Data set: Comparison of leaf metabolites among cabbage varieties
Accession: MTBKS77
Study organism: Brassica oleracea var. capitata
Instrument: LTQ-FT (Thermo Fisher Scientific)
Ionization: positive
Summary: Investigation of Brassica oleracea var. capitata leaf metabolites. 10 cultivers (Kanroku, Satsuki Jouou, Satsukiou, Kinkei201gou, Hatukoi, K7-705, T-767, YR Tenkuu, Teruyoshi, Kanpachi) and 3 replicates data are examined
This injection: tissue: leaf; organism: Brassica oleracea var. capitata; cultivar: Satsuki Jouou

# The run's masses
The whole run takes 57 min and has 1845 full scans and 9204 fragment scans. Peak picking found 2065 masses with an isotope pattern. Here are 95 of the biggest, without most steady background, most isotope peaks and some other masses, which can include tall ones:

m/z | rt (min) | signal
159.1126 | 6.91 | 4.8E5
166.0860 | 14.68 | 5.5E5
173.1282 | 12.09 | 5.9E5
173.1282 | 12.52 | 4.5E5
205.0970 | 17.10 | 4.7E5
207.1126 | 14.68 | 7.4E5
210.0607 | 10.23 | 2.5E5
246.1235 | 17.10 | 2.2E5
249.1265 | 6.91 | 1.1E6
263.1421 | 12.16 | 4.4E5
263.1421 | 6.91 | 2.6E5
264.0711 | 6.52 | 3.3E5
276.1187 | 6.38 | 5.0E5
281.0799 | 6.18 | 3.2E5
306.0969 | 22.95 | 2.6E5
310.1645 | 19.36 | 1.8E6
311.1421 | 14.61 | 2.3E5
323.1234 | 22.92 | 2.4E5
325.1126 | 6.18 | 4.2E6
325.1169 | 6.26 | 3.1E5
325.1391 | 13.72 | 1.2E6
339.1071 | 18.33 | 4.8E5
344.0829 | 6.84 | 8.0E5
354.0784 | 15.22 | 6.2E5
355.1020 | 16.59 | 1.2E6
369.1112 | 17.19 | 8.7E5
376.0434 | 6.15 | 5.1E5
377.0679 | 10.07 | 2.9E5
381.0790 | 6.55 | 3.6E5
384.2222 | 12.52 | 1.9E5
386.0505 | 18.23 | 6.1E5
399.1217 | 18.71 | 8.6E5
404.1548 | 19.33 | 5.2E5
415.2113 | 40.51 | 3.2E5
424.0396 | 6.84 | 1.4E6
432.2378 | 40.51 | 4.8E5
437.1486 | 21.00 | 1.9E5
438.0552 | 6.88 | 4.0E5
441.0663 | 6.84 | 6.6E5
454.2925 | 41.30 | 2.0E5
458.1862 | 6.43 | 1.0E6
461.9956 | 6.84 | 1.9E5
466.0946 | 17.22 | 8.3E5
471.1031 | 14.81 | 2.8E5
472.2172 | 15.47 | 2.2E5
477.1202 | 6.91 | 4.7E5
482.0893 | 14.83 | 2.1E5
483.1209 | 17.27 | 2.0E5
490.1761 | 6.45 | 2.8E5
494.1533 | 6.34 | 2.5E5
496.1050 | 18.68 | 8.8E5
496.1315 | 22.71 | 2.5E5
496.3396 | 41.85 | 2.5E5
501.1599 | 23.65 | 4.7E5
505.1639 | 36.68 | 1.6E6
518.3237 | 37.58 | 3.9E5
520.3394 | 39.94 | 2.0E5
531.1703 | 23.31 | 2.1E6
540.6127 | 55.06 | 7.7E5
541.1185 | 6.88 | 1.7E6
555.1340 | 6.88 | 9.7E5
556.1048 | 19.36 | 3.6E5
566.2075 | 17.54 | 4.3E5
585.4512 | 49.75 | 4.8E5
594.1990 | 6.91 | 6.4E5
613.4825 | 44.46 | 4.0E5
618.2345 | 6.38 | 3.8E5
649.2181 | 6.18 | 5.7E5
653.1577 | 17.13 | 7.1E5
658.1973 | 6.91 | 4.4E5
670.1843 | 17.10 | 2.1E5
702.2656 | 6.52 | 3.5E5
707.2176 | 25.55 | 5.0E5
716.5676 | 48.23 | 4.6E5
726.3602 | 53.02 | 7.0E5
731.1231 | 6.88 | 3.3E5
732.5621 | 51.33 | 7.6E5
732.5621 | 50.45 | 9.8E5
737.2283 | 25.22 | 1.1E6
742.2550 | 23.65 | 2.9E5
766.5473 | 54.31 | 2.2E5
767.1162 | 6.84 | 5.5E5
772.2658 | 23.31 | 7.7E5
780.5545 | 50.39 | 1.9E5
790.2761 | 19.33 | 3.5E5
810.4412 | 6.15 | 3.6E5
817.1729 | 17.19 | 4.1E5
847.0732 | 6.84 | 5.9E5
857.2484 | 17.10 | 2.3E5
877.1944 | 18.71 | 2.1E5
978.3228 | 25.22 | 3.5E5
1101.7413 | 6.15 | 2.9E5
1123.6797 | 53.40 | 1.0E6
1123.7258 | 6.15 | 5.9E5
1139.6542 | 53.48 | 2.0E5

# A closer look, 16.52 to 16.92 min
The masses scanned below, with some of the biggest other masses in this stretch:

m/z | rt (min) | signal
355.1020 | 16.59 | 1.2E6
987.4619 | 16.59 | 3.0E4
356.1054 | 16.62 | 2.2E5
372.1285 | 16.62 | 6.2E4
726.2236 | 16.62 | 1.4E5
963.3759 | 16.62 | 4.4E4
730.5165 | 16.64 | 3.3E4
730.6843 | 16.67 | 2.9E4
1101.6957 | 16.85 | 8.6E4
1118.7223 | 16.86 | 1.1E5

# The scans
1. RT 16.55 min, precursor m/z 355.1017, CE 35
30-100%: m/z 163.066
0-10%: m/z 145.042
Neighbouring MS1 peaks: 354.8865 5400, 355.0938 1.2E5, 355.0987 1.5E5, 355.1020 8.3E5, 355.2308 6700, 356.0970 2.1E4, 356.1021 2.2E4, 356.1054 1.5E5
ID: Ion formula C16H19O9+; adduct and structure open. A better scan would help confirm this. Much of the strong signal is not assigned to this ion.

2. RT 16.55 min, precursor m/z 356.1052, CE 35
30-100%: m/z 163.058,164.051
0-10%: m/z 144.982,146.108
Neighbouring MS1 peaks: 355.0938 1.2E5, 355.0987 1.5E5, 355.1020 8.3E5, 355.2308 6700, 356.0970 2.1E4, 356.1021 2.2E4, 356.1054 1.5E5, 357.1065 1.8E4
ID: Ion formula probably C16H19O9+. What was isolated is the M+1 isotope of that ion.

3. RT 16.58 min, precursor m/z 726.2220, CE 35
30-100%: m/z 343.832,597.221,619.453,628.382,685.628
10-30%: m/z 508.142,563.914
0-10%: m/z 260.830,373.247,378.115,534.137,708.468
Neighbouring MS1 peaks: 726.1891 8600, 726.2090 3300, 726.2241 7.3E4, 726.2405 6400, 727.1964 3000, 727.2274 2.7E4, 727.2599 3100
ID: Ion formula C32H40NO18+; adduct and structure open. Another ion of the same compound would help confirm this. Much of the strong signal is not assigned to this ion.

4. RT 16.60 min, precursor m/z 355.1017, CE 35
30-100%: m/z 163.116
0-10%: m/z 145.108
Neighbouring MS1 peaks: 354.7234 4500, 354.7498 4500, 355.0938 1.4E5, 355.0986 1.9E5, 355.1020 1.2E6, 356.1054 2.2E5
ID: Ion formula C16H19O9+; adduct and structure open. A better scan would help confirm this. Much of the strong signal is not assigned to this ion.

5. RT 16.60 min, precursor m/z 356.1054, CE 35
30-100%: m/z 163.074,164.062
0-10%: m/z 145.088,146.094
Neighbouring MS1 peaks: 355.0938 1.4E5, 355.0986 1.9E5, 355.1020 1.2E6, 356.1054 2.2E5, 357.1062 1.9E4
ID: Likely Chlorogenic Acid, O=C(C=Cc1ccc(O)c(O)c1)OC1CC(O)(C(=O)O)CC(O)C1O or a close isomer (C16H18O9, [M+H]+). What was isolated is the M+1 isotope of that ion. Estimated probability 0.79.

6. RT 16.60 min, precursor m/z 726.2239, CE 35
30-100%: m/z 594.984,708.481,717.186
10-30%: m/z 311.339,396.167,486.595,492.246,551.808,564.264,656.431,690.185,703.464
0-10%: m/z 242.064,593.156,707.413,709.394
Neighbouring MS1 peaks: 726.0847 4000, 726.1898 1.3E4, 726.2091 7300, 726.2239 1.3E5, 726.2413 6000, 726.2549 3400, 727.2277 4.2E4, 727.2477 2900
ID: Ion formula C32H40NO18+; adduct and structure open. Another ion of the same compound would help confirm this. Much of the strong signal is not assigned to this ion.

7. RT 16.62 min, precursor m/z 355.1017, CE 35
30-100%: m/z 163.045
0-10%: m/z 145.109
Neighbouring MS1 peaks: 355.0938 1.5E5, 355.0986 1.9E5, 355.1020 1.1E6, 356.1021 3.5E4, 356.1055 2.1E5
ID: Ion formula C16H19O9+; adduct and structure open. A better scan would help confirm this.

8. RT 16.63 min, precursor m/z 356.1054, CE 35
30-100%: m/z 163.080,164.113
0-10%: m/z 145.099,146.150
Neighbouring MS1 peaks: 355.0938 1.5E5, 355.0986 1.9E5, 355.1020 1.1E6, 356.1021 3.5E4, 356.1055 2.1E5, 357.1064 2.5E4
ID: Ion formula C16H19O9+; adduct and structure open. What was isolated is the M+1 isotope of that ion.

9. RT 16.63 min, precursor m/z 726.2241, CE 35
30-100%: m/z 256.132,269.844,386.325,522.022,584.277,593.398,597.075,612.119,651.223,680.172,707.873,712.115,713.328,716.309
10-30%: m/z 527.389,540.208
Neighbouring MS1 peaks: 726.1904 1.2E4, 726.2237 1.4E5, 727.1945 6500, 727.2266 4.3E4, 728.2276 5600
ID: Ion formula C32H40NO18+; adduct and structure open. Another ion of the same compound would help confirm this. Much of the strong signal is not assigned to this ion.

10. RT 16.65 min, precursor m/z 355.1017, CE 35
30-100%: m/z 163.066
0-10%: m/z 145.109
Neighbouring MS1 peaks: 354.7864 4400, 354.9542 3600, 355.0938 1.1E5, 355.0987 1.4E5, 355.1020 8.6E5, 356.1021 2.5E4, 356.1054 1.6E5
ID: Ion formula C16H19O9+; adduct and structure open. A better scan would help confirm this. Much of the strong signal is not assigned to this ion.

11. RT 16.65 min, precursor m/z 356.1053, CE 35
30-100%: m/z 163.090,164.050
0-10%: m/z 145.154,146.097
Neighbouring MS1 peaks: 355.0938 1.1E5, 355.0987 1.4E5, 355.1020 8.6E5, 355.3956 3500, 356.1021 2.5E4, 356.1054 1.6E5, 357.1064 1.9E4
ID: Ion formula C16H19O9+; adduct and structure open. What was isolated is the M+1 isotope of that ion.

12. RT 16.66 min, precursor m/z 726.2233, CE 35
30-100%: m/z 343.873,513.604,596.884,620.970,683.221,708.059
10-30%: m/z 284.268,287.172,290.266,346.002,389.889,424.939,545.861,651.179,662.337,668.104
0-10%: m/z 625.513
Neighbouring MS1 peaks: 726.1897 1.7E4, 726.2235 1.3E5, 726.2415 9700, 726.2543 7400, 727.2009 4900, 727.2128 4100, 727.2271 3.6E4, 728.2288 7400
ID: Ion formula C32H40NO18+; adduct and structure open. Another ion of the same compound would help confirm this. Much of the strong signal is not assigned to this ion.

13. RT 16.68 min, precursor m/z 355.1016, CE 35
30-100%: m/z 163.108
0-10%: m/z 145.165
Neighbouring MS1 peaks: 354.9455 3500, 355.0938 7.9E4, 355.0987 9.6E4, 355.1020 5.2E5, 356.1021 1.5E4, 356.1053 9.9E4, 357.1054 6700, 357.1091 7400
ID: Ion formula C16H19O9+; adduct and structure open. A better scan would help confirm this. Much of the strong signal is not assigned to this ion.

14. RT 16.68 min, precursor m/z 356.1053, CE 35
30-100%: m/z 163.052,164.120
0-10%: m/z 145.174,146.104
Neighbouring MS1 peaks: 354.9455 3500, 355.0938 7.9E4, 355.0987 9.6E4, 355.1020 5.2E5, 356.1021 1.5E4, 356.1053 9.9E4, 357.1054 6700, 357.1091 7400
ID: Likely Chlorogenic Acid, O=C(C=Cc1ccc(O)c(O)c1)OC1CC(O)(C(=O)O)CC(O)C1O or a close isomer (C16H18O9, [M+H]+). What was isolated is the M+1 isotope of that ion. Estimated probability 0.81.

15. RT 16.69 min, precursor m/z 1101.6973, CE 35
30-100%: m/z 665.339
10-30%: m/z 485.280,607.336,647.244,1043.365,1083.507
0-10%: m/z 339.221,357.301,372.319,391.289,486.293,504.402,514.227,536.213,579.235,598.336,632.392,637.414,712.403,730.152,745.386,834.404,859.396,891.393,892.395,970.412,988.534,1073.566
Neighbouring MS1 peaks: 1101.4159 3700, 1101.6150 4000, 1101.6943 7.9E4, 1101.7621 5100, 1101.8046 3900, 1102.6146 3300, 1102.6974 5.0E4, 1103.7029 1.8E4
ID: [M+H]+ of C60H92N8O11; a weak lead is Aureobasidin A, CCC(C)C1NC(=O)C2CCCN2C(=O)C(Cc2ccccc2)N(C)C(=O)C(Cc2ccccc2)NC(=O)C(C(C)C)N(C)C(=O)C(C(C)CC)OC(=O)C(C(C)(C)O)N(C)C(=O)C(CC(C)C)NC(=O)C(C(C)C)N(C)C1=O or something close to it. Estimated probability 0.56.

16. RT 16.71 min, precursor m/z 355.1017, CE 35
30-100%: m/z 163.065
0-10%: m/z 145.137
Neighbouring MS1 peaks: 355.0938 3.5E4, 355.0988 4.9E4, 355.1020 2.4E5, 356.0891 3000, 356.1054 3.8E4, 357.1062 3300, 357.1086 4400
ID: Ion formula C16H19O9+; adduct and structure open. A better scan would help confirm this. Much of the strong signal is not assigned to this ion.

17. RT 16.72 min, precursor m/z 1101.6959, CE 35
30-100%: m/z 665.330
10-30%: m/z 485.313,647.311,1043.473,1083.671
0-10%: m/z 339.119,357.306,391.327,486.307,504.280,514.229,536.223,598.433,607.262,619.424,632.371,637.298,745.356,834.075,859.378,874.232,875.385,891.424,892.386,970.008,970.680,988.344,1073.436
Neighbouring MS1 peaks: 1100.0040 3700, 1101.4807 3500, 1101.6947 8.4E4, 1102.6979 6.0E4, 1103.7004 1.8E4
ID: [M+H]+ of C60H92N8O11; a weak lead is Aureobasidin A, CCC(C)C1NC(=O)C2CCCN2C(=O)C(Cc2ccccc2)N(C)C(=O)C(Cc2ccccc2)NC(=O)C(C(C)C)N(C)C(=O)C(C(C)CC)OC(=O)C(C(C)(C)O)N(C)C(=O)C(CC(C)C)NC(=O)C(C(C)C)N(C)C1=O or something close to it. A better scan would help confirm this. Estimated probability 0.52.

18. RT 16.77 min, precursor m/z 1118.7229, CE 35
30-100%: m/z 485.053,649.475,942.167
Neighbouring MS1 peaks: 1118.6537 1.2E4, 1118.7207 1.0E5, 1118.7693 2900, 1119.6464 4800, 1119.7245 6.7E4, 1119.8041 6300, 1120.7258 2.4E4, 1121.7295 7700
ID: Ion formula probably C60H96N9O11+. Another ion of the same compound would help confirm this.

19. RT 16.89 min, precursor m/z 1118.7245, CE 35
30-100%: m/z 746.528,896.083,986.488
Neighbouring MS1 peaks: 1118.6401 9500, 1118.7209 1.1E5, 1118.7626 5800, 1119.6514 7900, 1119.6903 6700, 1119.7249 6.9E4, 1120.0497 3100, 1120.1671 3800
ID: Ion formula probably C60H96N9O11+. Another ion of the same compound would help confirm this. Much of the strong signal is not assigned to this ion.

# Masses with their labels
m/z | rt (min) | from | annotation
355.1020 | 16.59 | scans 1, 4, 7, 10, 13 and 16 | probably C16H19O9+ (the spectrum may be mixed)
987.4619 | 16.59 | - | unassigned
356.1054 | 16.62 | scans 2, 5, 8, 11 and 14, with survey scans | probably an isotope peak of 355.1020
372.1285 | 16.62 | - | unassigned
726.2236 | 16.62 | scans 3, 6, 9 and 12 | probably C32H40NO18+ (the spectrum may be mixed)
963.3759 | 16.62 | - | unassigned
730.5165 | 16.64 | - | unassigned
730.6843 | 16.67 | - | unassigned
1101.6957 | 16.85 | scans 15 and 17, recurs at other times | tentatively Aureobasidin A or an isomer, C60H92N8O11 [M+H]+ (perhaps background, or a peak's tail)
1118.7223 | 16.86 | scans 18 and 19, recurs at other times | tentatively C60H96N9O11+ (perhaps background, or a peak's tail)